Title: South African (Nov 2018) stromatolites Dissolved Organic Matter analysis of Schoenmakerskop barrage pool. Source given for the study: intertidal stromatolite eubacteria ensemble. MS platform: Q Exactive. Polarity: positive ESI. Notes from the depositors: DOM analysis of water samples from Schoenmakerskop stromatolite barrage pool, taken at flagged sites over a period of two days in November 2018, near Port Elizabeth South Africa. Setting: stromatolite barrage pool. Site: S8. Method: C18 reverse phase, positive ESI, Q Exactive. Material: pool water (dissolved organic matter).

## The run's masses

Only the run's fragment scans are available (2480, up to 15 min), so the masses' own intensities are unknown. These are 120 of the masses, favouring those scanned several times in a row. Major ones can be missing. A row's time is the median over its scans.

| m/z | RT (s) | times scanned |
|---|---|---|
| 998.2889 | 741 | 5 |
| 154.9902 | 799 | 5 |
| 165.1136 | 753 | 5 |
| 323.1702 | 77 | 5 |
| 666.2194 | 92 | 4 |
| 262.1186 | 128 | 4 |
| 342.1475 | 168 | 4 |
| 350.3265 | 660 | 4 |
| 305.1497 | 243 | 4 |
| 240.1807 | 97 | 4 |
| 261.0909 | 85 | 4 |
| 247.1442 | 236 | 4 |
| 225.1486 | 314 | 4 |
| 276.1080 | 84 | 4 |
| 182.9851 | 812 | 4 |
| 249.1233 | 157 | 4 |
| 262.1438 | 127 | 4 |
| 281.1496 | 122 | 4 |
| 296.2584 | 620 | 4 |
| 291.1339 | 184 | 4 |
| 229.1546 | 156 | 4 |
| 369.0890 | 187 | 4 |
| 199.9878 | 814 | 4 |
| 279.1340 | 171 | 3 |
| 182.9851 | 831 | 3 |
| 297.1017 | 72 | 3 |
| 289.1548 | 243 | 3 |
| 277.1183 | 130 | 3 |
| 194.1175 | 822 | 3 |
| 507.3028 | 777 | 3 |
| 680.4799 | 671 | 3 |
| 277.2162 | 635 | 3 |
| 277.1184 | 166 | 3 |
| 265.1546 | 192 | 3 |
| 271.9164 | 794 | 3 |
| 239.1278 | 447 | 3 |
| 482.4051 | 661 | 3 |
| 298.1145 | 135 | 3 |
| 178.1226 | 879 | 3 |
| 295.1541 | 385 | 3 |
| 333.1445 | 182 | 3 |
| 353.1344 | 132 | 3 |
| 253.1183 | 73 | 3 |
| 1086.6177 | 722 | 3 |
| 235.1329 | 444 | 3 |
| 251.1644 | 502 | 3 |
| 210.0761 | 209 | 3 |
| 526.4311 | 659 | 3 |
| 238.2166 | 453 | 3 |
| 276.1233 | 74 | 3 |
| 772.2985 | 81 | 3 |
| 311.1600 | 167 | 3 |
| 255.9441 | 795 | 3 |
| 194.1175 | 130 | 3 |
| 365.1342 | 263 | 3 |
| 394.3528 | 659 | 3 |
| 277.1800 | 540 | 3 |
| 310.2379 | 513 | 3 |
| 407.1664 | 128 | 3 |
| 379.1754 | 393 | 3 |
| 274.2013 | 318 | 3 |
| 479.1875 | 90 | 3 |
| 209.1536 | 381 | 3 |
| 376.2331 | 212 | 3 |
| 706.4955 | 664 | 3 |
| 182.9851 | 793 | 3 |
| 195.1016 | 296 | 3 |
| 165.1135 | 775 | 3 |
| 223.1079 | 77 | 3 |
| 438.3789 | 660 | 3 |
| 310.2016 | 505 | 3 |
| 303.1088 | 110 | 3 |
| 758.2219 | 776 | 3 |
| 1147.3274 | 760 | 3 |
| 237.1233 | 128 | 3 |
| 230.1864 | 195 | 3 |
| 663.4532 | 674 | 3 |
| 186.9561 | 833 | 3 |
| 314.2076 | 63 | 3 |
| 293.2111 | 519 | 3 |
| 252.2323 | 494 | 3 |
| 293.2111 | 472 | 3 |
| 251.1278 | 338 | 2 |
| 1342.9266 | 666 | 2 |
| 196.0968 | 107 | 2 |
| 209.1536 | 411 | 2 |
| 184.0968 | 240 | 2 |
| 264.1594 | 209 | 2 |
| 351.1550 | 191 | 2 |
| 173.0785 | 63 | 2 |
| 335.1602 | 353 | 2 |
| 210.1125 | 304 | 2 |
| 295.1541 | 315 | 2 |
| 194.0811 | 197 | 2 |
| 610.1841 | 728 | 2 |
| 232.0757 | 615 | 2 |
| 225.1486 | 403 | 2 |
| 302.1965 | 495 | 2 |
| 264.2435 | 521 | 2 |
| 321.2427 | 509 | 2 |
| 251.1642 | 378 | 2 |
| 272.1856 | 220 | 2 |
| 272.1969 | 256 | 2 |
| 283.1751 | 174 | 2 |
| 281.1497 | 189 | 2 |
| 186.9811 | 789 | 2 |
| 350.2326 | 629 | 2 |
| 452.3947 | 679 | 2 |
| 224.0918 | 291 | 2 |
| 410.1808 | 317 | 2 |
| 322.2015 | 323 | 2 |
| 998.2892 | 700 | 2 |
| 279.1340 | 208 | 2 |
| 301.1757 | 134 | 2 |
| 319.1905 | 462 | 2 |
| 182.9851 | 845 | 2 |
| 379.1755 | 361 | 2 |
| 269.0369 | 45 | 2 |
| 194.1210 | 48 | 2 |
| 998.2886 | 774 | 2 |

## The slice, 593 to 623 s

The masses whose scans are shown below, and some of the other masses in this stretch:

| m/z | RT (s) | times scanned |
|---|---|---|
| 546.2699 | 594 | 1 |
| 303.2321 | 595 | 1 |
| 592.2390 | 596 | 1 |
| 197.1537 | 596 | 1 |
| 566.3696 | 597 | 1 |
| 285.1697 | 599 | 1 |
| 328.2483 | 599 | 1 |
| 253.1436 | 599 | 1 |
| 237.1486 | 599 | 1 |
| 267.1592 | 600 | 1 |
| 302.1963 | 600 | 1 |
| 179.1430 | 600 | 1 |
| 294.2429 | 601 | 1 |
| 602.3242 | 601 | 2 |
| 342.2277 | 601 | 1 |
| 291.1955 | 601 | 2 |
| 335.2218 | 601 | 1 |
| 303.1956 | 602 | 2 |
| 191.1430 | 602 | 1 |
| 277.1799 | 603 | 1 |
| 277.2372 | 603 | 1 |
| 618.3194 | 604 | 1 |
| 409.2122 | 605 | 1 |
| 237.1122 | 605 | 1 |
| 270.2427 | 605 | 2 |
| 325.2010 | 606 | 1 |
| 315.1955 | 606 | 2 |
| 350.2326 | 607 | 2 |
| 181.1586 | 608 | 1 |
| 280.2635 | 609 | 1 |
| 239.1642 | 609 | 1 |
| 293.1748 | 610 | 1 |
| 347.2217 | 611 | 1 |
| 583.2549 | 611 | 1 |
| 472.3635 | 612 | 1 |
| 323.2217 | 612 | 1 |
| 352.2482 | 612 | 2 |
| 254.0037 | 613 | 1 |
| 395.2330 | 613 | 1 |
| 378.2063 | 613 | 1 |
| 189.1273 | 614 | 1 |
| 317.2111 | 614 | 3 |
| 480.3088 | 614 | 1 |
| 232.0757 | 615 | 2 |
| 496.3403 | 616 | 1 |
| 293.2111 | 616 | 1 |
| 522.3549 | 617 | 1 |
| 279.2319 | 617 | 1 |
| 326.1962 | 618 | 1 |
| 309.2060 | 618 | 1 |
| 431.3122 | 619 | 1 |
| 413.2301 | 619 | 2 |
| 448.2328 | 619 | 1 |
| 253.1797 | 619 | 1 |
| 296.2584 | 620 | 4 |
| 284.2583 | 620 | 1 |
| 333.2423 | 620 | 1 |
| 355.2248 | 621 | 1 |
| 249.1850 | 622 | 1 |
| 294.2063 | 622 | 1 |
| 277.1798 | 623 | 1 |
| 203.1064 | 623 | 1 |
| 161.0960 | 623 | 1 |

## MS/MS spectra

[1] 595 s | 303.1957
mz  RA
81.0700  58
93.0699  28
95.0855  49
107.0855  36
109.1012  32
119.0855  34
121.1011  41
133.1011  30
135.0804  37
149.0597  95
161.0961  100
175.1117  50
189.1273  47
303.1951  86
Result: The ion is C19H27O3+. Confidence 1.00.
Annotated peaks:
- 81.0700 C6H9+
- 93.0699 C7H9+
- 95.0855 C7H11+
- 107.0855 C8H11+
- 109.1012 C8H13+
- 119.0855 C9H11+
- 135.0804 C9H11O+
- 149.0597 C9H9O2+
- 161.0961 C11H13O+
- 175.1117 C12H15O+
- 189.1273 C13H17O+
- 303.1951 C19H27O3+ precursor
Ranked candidates for C19H26O3 [M+H]+:
- 0.16 Allethrin, C=CCC1=C(C)C(OC(=O)C2C(C=C(C)C)C2(C)C)CC1=O
- 0.05 COc1cc2c(cc1C)CCC1C(C)(C(=O)O)CCCC21C
- 0.79 not listed

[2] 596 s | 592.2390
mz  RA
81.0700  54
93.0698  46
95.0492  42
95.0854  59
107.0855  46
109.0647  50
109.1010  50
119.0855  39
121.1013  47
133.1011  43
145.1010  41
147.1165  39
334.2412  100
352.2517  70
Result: Ion C29H38NO12+, likely [M+NH4]+ of C29H34O12; structure open. Confidence 0.93. Likely class: Prenol lipids. A better scan would help confirm this.
Annotated peaks:
- 81.0700 C6H9+
- 93.0698 C7H9+
- 95.0492 C6H7O+
- 95.0854 C7H11+
- 107.0855 C8H11+
- 109.0647 C7H9O+
- 109.1010 C8H13+
- 119.0855 C9H11+
- 145.1010 C11H13+
- 147.1165 C11H15+

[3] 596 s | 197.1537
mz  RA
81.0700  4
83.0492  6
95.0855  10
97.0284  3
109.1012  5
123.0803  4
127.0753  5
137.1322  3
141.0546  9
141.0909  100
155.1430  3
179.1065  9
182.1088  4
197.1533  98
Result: The ion is C12H21O2+. Confidence 1.00.
Annotated peaks:
- 81.0700 C6H9+
- 83.0492 C5H7O+
- 95.0855 C7H11+
- 109.1012 C8H13+
- 127.0753 C7H11O2+
- 141.0909 C8H13O2+
- 197.1533 C12H21O2+ precursor

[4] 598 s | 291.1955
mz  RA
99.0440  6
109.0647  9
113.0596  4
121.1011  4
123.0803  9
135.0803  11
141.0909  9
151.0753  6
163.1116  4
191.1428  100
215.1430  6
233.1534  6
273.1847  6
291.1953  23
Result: The ion is C18H27O3+. Confidence 1.00.
Annotated peaks:
- 99.0440 C5H7O2+
- 109.0647 C7H9O+
- 123.0803 C8H11O+
- 135.0803 C9H11O+
- 141.0909 C8H13O2+
- 151.0753 C9H11O2+
- 163.1116 C11H15O+
- 191.1428 C13H19O+
- 215.1430 C15H19O+
- 233.1534 C15H21O2+
- 273.1847 C18H25O2+
- 291.1953 C18H27O3+ precursor

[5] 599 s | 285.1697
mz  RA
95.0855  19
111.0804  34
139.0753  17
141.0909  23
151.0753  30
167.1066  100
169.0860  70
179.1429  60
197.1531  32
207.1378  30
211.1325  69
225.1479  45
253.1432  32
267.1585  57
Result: The ion is C15H25O5+. Confidence 0.99.
Annotated peaks:
- 95.0855 C7H11+
- 111.0804 C7H11O+
- 139.0753 C8H11O2+
- 141.0909 C8H13O2+
- 151.0753 C9H11O2+
- 167.1066 C10H15O2+
- 169.0860 C9H13O3+
- 179.1429 C12H19O+
- 197.1531 C12H21O2+
- 207.1378 C13H19O2+
- 211.1325 C12H19O3+
- 225.1479 C13H21O3+
- 253.1432 C14H21O4+
- 267.1585 C15H23O4+

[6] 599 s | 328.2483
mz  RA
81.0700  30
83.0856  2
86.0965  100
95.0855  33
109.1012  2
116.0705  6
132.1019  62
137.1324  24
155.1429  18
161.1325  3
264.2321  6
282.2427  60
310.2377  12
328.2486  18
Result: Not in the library, but it fragments like 3-hydroxydecanoyl leucine (CCCCCCCC(O)CC(=O)NC(CC(C)C)C(=O)O) offset by +26.0157 = +C2H2. 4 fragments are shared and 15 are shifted. So [M+H]+ of C18H33NO4. Likely change: C2H2 more (two carbons and a double bond). The scaffold is a hypothesis.
Annotated peaks:
- 81.0700 C6H9+
- 83.0856 C6H11+
- 86.0965 C5H12N+
- 95.0855 C7H11+
- 109.1012 C8H13+
- 132.1019 C6H14NO2+
- 137.1324 C10H17+
- 161.1325 C12H17+
- 264.2321 C17H30NO+
- 282.2427 C17H32NO2+
- 310.2377 C18H32NO3+
- 328.2486 C18H34NO4+ precursor

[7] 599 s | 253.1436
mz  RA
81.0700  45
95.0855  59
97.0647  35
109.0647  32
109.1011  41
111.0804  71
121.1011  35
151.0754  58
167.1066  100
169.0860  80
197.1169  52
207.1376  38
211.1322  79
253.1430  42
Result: The ion is C14H21O4+. Confidence 1.00.
Annotated peaks:
- 81.0700 C6H9+
- 95.0855 C7H11+
- 97.0647 C6H9O+
- 109.0647 C7H9O+
- 109.1011 C8H13+
- 111.0804 C7H11O+
- 151.0754 C9H11O2+
- 167.1066 C10H15O2+
- 169.0860 C9H13O3+
- 197.1169 C11H17O3+
- 207.1376 C13H19O2+
- 211.1322 C12H19O3+
- 253.1430 C14H21O4+ precursor

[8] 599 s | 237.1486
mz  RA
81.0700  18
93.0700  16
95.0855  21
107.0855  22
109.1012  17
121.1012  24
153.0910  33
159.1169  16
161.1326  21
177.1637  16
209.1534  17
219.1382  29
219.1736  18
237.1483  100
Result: The ion is C14H21O3+. Confidence 1.00.
Annotated peaks:
- 81.0700 C6H9+
- 93.0700 C7H9+
- 95.0855 C7H11+
- 107.0855 C8H11+
- 109.1012 C8H13+
- 153.0910 C9H13O2+
- 159.1169 C12H15+
- 161.1326 C12H17+
- 209.1534 C13H21O2+
- 219.1382 C14H19O2+
- 237.1483 C14H21O3+ precursor

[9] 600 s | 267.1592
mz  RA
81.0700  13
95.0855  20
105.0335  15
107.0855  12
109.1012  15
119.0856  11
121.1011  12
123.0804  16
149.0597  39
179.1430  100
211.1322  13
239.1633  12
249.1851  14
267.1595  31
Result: The ion is C15H23O4+. Confidence 1.00.
Annotated peaks:
- 81.0700 C6H9+
- 95.0855 C7H11+
- 105.0335 C7H5O+
- 107.0855 C8H11+
- 109.1012 C8H13+
- 119.0856 C9H11+
- 123.0804 C8H11O+
- 149.0597 C9H9O2+
- 179.1430 C12H19O+
- 211.1322 C12H19O3+
- 239.1633 C14H23O3+
- 267.1595 C15H23O4+ precursor

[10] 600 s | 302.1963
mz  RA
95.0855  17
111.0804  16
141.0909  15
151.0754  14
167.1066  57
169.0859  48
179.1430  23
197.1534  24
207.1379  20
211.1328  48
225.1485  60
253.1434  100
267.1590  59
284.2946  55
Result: Ion C15H28NO5+, likely [M+NH4]+ of C15H24O5; structure open. Confidence 0.99.
Annotated peaks:
- 95.0855 C7H11+
- 111.0804 C7H11O+
- 141.0909 C8H13O2+
- 151.0754 C9H11O2+
- 167.1066 C10H15O2+
- 169.0859 C9H13O3+
- 179.1430 C12H19O+
- 197.1534 C12H21O2+
- 207.1379 C13H19O2+
- 211.1328 C12H19O3+
- 225.1485 C13H21O3+
- 253.1434 C14H21O4+
- 267.1590 C15H23O4+

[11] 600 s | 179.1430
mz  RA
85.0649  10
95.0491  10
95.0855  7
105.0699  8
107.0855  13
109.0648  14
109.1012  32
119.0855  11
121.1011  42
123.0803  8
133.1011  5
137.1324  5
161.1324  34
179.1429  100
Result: The ion is C12H19O+. Confidence 1.00.
Annotated peaks:
- 85.0649 C5H9O+
- 95.0491 C6H7O+
- 95.0855 C7H11+
- 105.0699 C8H9+
- 107.0855 C8H11+
- 109.0648 C7H9O+
- 109.1012 C8H13+
- 119.0855 C9H11+
- 123.0803 C8H11O+
- 137.1324 C10H17+
- 161.1324 C12H17+
- 179.1429 C12H19O+ precursor

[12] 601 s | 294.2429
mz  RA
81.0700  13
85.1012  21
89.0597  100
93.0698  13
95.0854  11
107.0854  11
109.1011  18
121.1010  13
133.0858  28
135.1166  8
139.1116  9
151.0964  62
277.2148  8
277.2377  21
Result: The ion is C18H32NO2+. Confidence 0.91.
Annotated peaks:
- 81.0700 C6H9+
- 85.1012 C6H13+
- 93.0698 C7H9+
- 95.0854 C7H11+
- 107.0854 C8H11+
- 109.1011 C8H13+
- 135.1166 C10H15+
- 139.1116 C9H15O+

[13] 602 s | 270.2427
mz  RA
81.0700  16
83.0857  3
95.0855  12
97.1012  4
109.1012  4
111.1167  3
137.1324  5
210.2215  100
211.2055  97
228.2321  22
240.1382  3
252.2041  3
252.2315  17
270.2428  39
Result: Ion C16H32NO2+, likely [M+H]+ of C16H31NO2; structure open. Confidence 0.94.
Annotated peaks:
- 81.0700 C6H9+
- 95.0855 C7H11+
- 97.1012 C7H13+
- 109.1012 C8H13+
- 137.1324 C10H17+
- 210.2215 C14H28N+
- 211.2055 C14H27O+
- 228.2321 C14H30NO+
- 252.2315 C16H30NO+
- 270.2428 C16H32NO2+ precursor
Ranked candidates for C16H31NO2 [M+H]+:
- 0.10 N-(5-oxotetradecyl)acetamide, CCCCCCCCCC(=O)CCCCNC(C)=O
- 0.05 N-(4-oxotetradecyl)acetamide, CCCCCCCCCCC(=O)CCCNC(C)=O
- 0.85 not listed

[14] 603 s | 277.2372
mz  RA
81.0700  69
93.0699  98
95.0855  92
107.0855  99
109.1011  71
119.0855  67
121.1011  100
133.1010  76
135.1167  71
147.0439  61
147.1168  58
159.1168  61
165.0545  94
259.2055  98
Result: Ion C15H33O4+, likely [M+H]+ of C15H32O4; structure open. A better scan would help confirm this. Confidence 0.92.
Annotated peaks:
- 81.0700 C6H9+
- 93.0699 C7H9+
- 95.0855 C7H11+
- 107.0855 C8H11+
- 109.1011 C8H13+
- 119.0855 C9H11+
- 135.1167 C10H15+
- 147.1168 C11H15+
Ranked candidates for C15H32O4 [M+H]+:
- 0.30 2-[2-(2-nonoxyethoxy)ethoxy]ethanol, CCCCCCCCCOCCOCCOCCO
- 0.70 not listed

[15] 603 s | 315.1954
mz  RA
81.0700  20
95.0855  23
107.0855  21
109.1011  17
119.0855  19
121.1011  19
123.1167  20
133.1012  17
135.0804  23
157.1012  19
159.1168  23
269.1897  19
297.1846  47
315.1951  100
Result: The ion is C20H27O3+. Confidence 1.00.
Annotated peaks:
- 81.0700 C6H9+
- 95.0855 C7H11+
- 107.0855 C8H11+
- 109.1011 C8H13+
- 119.0855 C9H11+
- 123.1167 C9H15+
- 135.0804 C9H11O+
- 157.1012 C12H13+
- 159.1168 C12H15+
- 269.1897 C19H25O+
- 297.1846 C20H25O2+
- 315.1951 C20H27O3+ precursor

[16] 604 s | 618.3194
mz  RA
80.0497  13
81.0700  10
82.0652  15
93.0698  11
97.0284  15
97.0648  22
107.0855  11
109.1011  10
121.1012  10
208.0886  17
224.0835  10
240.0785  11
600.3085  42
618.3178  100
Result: Losses from the precursor: H2O to 600.3085. Candidate ion formulas, none certain: C33H49NO8P+ 0.61; C40H44NO5+ 0.24. If right, neutral C33H48NO8P, [M+H]+. If C33H49NO8P+: peaks explained: 600.3085 C33H47NO7P+, 240.0785 C11H15NO3P+, 109.1011 C8H13+, 107.0855 C8H11+, 97.0648 C6H9O+, 97.0284 C5H5O2+, 93.0698 C7H9+, 82.0652 C5H8N+, 81.0700 C6H9+, 80.0497 C5H6N+. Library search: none.

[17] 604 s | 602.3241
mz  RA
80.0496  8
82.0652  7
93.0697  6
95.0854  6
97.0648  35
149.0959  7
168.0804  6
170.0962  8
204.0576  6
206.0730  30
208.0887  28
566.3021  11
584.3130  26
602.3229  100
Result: Losses from the precursor: H2O to 584.3130, 2 H2O to 566.3021. Candidate ion formulas, none certain: C33H49NO7P+ 0.74; C35H44N3O6+ 0.10. If right, neutral C33H48NO7P, [M+H]+. If C33H49NO7P+: assigned product ions: 584.3130 C33H47NO6P+, 566.3021 C33H45NO5P+, 170.0962 C12H12N+, 168.0804 C12H10N+, 149.0959 C10H13O+, 97.0648 C6H9O+, 95.0854 C7H11+, 93.0697 C7H9+, 82.0652 C5H8N+, 80.0496 C5H6N+. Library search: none.

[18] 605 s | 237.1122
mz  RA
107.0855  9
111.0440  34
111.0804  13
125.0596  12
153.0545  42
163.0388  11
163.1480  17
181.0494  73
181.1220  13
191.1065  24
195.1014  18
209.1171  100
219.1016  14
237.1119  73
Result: The ion is C13H17O4+. Confidence 0.99.
Annotated peaks:
- 107.0855 C8H11+
- 111.0440 C6H7O2+
- 111.0804 C7H11O+
- 125.0596 C7H9O2+
- 153.0545 C8H9O3+
- 163.0388 C9H7O3+
- 181.0494 C9H9O4+
- 181.1220 C11H17O2+
- 191.1065 C12H15O2+
- 195.1014 C11H15O3+
- 209.1171 C12H17O3+
- 219.1016 C13H15O3+
- 237.1119 C13H17O4+ precursor

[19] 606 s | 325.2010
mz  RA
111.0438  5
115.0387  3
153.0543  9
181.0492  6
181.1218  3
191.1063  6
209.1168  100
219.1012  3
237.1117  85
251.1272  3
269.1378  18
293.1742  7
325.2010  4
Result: Ion formula probably C18H29O5+. Confidence 0.84.
Annotated peaks:
- 111.0438 C6H7O2+
- 153.0543 C8H9O3+
- 181.0492 C9H9O4+
- 191.1063 C12H15O2+
- 209.1168 C12H17O3+
- 237.1117 C13H17O4+
- 269.1378 C14H21O5+
- 293.1742 C17H25O4+
- 325.2010 C18H29O5+ precursor

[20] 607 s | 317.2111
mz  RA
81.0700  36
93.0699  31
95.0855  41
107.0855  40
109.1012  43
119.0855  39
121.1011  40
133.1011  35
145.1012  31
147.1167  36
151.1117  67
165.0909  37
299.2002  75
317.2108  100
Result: The ion is C20H29O3+. Confidence 1.00.
Annotated peaks:
- 81.0700 C6H9+
- 93.0699 C7H9+
- 95.0855 C7H11+
- 107.0855 C8H11+
- 109.1012 C8H13+
- 119.0855 C9H11+
- 145.1012 C11H13+
- 147.1167 C11H15+
- 151.1117 C10H15O+
- 165.0909 C10H13O2+
- 299.2002 C20H27O2+
- 317.2108 C20H29O3+ precursor
Ranked candidates for C20H28O3 [M+H]+:
- 0.19 CC1=CCCC2(C)OC2CCC(C)=CC2OC(=O)C(C)=C2CC1
- 0.81 not listed

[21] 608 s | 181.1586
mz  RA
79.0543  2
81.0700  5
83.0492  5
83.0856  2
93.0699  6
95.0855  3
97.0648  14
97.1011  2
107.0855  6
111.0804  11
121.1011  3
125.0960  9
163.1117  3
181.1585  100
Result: The ion is C12H21O+. Confidence 1.00.
Annotated peaks:
- 79.0543 C6H7+
- 81.0700 C6H9+
- 83.0492 C5H7O+
- 83.0856 C6H11+
- 93.0699 C7H9+
- 95.0855 C7H11+
- 97.0648 C6H9O+
- 97.1011 C7H13+
- 107.0855 C8H11+
- 111.0804 C7H11O+
- 125.0960 C8H13O+
- 181.1585 C12H21O+ precursor

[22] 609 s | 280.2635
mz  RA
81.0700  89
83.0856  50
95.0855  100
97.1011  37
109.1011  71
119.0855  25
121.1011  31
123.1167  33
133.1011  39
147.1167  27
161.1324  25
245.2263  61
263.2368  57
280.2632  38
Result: The ion is C18H34NO+. Confidence 0.99.
Annotated peaks:
- 81.0700 C6H9+
- 83.0856 C6H11+
- 95.0855 C7H11+
- 97.1011 C7H13+
- 109.1011 C8H13+
- 119.0855 C9H11+
- 123.1167 C9H15+
- 147.1167 C11H15+
- 245.2263 C18H29+
- 263.2368 C18H31O+
- 280.2632 C18H34NO+ precursor

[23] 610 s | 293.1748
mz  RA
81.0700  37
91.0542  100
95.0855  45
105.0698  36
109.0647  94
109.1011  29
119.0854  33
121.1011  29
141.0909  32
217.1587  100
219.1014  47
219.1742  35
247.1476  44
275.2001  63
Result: The ion is C17H25O4+. Confidence 1.00.
Annotated peaks:
- 81.0700 C6H9+
- 91.0542 C7H7+
- 95.0855 C7H11+
- 105.0698 C8H9+
- 109.0647 C7H9O+
- 109.1011 C8H13+
- 119.0854 C9H11+
- 141.0909 C8H13O2+
- 217.1587 C15H21O+
- 219.1014 C13H15O3+
- 219.1742 C15H23O+

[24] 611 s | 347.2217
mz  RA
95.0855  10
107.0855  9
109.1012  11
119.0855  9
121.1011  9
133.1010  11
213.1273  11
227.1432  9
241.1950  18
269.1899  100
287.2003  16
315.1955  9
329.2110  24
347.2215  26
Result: The ion is C21H31O4+. Confidence 1.00.
Annotated peaks:
- 95.0855 C7H11+
- 107.0855 C8H11+
- 109.1012 C8H13+
- 119.0855 C9H11+
- 213.1273 C15H17O+
- 227.1432 C16H19O+
- 241.1950 C18H25+
- 269.1899 C19H25O+
- 287.2003 C19H27O2+
- 315.1955 C20H27O3+
- 329.2110 C21H29O3+
- 347.2215 C21H31O4+ precursor

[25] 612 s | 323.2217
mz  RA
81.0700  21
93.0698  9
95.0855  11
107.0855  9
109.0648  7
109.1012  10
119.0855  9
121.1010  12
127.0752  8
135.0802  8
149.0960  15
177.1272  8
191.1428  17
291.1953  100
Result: Tentatively the lipid FA 18:4;O2 methyl ester (C19H30O4, [M+H]+). Confidence 0.53.
Annotated peaks:
- 81.0700 C6H9+
- 93.0698 C7H9+
- 95.0855 C7H11+
- 107.0855 C8H11+
- 109.0648 C7H9O+
- 109.1012 C8H13+
- 119.0855 C9H11+
- 127.0752 C7H11O2+
- 135.0802 C9H11O+
- 149.0960 C10H13O+
- 177.1272 C12H17O+
- 191.1428 C13H19O+
- 291.1953 C18H27O3+

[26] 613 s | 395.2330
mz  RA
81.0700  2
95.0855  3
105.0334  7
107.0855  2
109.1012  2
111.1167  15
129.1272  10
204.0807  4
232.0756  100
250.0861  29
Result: The ion is C24H31N2O3+. Some main peaks are unassigned, so the spectrum may be mixed.

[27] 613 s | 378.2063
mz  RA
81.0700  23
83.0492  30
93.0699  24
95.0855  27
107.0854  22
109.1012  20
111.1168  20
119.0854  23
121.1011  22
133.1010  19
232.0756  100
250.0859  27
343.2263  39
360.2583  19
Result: [M+H]+ of C24H27NO3; a weak lead is 5-Hydroxy-Octocrylen, CCC(CCC(C)O)COC(=O)C(C#N)=C(c1ccccc1)c1ccccc1 or something close to it. Confidence 0.58.
Annotated peaks:
- 81.0700 C6H9+
- 83.0492 C5H7O+
- 93.0699 C7H9+
- 95.0855 C7H11+
- 107.0854 C8H11+
- 109.1012 C8H13+
- 111.1168 C8H15+
- 119.0854 C9H11+
- 232.0756 C16H10NO+
- 250.0859 C16H12NO2+

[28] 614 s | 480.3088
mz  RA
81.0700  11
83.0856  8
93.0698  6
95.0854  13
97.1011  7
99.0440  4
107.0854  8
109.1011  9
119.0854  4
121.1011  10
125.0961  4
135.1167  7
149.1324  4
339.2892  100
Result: Lipid: LPE 18:1 (C23H46NO7P, [M+H]+).
Annotated peaks:
- 81.0700 C6H9+
- 83.0856 C6H11+
- 93.0698 C7H9+
- 95.0854 C7H11+
- 97.1011 C7H13+
- 107.0854 C8H11+
- 109.1011 C8H13+
- 119.0854 C9H11+
- 135.1167 C10H15+
- 339.2892 C21H39O3+

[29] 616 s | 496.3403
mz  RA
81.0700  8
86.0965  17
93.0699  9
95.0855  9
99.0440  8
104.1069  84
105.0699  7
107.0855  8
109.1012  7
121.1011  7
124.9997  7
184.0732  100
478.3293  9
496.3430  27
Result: lysophosphatidylcholine; LPC 16:0; C24H50NO7P; [M+H]+.
Annotated peaks:
- 81.0700 C6H9+
- 86.0965 C5H12N+
- 93.0699 C7H9+
- 95.0855 C7H11+
- 99.0440 C5H7O2+
- 104.1069 C5H14NO+
- 105.0699 C8H9+
- 107.0855 C8H11+
- 109.1012 C8H13+
- 124.9997 C2H6O4P+
- 184.0732 C5H15NO4P+
- 478.3293 C24H49NO6P+
- 496.3430 C24H51NO7P+ precursor

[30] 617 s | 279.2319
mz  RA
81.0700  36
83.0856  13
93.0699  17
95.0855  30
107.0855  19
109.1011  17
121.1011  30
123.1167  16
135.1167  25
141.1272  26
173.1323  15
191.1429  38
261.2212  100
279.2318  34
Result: The ion is C18H31O2+. Confidence 1.00.
Annotated peaks:
- 81.0700 C6H9+
- 83.0856 C6H11+
- 93.0699 C7H9+
- 95.0855 C7H11+
- 107.0855 C8H11+
- 109.1011 C8H13+
- 123.1167 C9H15+
- 135.1167 C10H15+
- 141.1272 C9H17O+
- 191.1429 C13H19O+
- 261.2212 C18H29O+
- 279.2318 C18H31O2+ precursor

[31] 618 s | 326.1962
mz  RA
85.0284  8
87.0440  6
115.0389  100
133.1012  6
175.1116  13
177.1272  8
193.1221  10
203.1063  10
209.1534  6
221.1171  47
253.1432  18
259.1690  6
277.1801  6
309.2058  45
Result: Ion formula probably C17H28NO5+. Confidence 0.88.
Annotated peaks:
- 85.0284 C4H5O2+
- 87.0440 C4H7O2+
- 115.0389 C5H7O3+
- 175.1116 C12H15O+
- 177.1272 C12H17O+
- 193.1221 C12H17O2+
- 209.1534 C13H21O2+
- 221.1171 C13H17O3+
- 253.1432 C14H21O4+

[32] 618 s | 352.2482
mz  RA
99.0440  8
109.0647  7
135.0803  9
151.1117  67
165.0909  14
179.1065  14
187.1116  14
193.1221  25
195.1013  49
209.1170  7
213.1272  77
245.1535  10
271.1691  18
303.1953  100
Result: Ion C20H34NO4+, likely [M+NH4]+ of C20H30O4; structure open. Confidence 0.95.
Annotated peaks:
- 99.0440 C5H7O2+
- 109.0647 C7H9O+
- 135.0803 C9H11O+
- 151.1117 C10H15O+
- 165.0909 C10H13O2+
- 179.1065 C11H15O2+
- 187.1116 C13H15O+
- 193.1221 C12H17O2+
- 195.1013 C11H15O3+
- 209.1170 C12H17O3+
- 271.1691 C18H23O2+
- 303.1953 C19H27O3+

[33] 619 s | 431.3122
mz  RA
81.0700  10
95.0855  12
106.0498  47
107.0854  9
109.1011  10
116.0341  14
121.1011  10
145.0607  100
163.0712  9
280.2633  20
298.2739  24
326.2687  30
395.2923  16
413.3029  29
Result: Ion C22H43N2O6+, likely [M+H]+ of C22H42N2O6; structure open. Confidence 0.96.
Annotated peaks:
- 81.0700 C6H9+
- 95.0855 C7H11+
- 106.0498 C3H8NO3+
- 107.0854 C8H11+
- 109.1011 C8H13+
- 116.0341 C4H6NO3+
- 145.0607 C5H9N2O3+
- 163.0712 C5H11N2O4+
- 280.2633 C18H34NO+
- 298.2739 C18H36NO2+
- 326.2687 C19H36NO3+

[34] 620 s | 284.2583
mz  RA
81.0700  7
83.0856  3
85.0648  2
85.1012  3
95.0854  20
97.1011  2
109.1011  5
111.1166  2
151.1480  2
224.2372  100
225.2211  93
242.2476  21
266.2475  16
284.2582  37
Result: Ion C17H34NO2+, likely [M+H]+ of C17H33NO2; structure open. Confidence 0.95.
Annotated peaks:
- 81.0700 C6H9+
- 95.0854 C7H11+
- 109.1011 C8H13+
- 224.2372 C15H30N+
- 225.2211 C15H29O+
- 242.2476 C15H32NO+
- 266.2475 C17H32NO+
- 284.2582 C17H34NO2+ precursor
Ranked candidates for C17H33NO2 [M+H]+:
- 0.16 CCCCCCCCCCCC(=O)CCCNC(C)=O (in silico)
- 0.84 not listed

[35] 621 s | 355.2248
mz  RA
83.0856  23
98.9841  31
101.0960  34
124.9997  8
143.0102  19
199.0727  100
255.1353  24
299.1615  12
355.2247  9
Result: Ion C16H36O6P+, likely [M+H]+ of C16H35O6P; structure open. Confidence 0.99.
Annotated peaks:
- 83.0856 C6H11+
- 98.9841 H4O4P+
- 101.0960 C6H13O+
- 124.9997 C2H6O4P+
- 143.0102 C2H8O5P+
- 199.0727 C6H16O5P+
- 255.1353 C10H24O5P+
- 299.1615 C12H28O6P+
- 355.2247 C16H36O6P+ precursor
Ranked candidates for C16H35O6P [M+H]+:
- 0.22 CCCCOCCOP(=O)(OCCCC)OCCOCCCC (in silico)
- 0.78 not listed

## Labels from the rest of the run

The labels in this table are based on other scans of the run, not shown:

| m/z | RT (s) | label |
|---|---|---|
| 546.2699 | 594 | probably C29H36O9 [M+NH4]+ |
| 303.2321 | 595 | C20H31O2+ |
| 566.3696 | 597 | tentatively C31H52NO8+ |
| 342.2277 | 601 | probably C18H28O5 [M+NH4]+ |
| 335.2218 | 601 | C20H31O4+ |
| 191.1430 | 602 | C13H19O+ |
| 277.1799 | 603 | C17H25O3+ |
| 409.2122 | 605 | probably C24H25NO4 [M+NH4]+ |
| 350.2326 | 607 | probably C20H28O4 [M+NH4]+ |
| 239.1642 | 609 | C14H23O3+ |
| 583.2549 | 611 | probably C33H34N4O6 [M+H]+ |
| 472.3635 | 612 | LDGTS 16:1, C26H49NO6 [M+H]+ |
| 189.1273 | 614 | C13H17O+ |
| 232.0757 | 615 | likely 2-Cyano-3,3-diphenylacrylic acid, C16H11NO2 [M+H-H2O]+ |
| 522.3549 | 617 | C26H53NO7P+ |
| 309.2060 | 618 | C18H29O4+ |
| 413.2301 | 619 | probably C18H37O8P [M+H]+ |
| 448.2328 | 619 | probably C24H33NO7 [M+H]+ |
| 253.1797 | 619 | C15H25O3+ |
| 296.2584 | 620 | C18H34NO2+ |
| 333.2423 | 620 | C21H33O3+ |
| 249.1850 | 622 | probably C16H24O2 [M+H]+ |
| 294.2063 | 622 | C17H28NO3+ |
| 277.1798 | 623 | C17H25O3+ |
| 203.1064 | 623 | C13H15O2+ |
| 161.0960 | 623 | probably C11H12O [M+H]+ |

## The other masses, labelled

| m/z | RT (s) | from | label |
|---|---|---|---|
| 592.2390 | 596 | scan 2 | probably C29H34O12 [M+NH4]+ |
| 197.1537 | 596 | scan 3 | C12H21O2+ |
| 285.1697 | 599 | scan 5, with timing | probably [M+H]+ of the molecule that gives 302.1963 (C15H24O5) |
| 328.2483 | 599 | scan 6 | probably C18H33NO4 [M+H]+ |
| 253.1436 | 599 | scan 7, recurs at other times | C14H21O4+ (perhaps background, or a peak's tail) |
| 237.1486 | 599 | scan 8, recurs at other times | C14H21O3+ (perhaps background, or a peak's tail) |
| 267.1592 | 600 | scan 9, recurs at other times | C15H23O4+ (perhaps background, or a peak's tail) |
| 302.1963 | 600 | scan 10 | probably C15H24O5 [M+NH4]+ |
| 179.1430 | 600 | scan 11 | C12H19O+ |
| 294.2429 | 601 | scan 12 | C18H32NO2+ |
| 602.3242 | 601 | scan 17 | unknown |
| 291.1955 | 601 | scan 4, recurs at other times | C18H27O3+ (perhaps background, or a peak's tail) |
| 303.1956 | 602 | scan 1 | C19H27O3+ |
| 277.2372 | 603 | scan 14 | probably C15H32O4 [M+H]+ |
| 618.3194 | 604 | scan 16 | unknown |
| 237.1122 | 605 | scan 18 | C13H17O4+ |
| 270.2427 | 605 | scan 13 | probably C16H31NO2 [M+H]+ |
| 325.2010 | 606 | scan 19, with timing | probably [M+H]+ of the molecule that gives 342.2277 (C18H28O5) |
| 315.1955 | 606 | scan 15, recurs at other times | C20H27O3+ (perhaps background, or a peak's tail) |
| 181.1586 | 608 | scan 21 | C12H21O+ |
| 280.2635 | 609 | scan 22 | C18H34NO+ |
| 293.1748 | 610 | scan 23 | C17H25O4+ |
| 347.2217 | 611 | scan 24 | C21H31O4+ |
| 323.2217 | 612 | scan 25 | tentatively FA 18:4;O2 methyl ester, C19H30O4 [M+H]+ |
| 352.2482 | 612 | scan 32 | probably C20H30O4 [M+NH4]+ |
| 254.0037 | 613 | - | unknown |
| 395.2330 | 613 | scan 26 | probably C24H31N2O3+ (the spectrum may be mixed) |
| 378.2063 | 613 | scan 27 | tentatively 5-Hydroxy-Octocrylen or an isomer, C24H27NO3 [M+H]+, usually a lab contaminant |
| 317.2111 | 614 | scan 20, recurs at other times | C20H29O3+ (perhaps background, or a peak's tail) |
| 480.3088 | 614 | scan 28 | LPE 18:1, C23H46NO7P [M+H]+ |
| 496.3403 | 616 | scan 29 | LPC 16:0, C24H50NO7P [M+H]+ |
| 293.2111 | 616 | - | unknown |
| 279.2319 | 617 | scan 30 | C18H31O2+ |
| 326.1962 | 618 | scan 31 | tentatively C17H28NO5+ |
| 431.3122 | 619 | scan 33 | probably C22H42N2O6 [M+H]+ |
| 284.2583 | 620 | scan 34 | probably C17H33NO2 [M+H]+ |
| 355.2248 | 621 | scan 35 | probably C16H35O6P [M+H]+ |

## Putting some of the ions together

- At 600 s, 2 masses probably come from one molecule, C15H24O5: 302.1963 [M+NH4]+ and 285.1697 [M+H]+.
- At 601 s, 2 masses probably come from one molecule, C18H28O5: 342.2277 [M+NH4]+ and 325.2010 [M+H]+.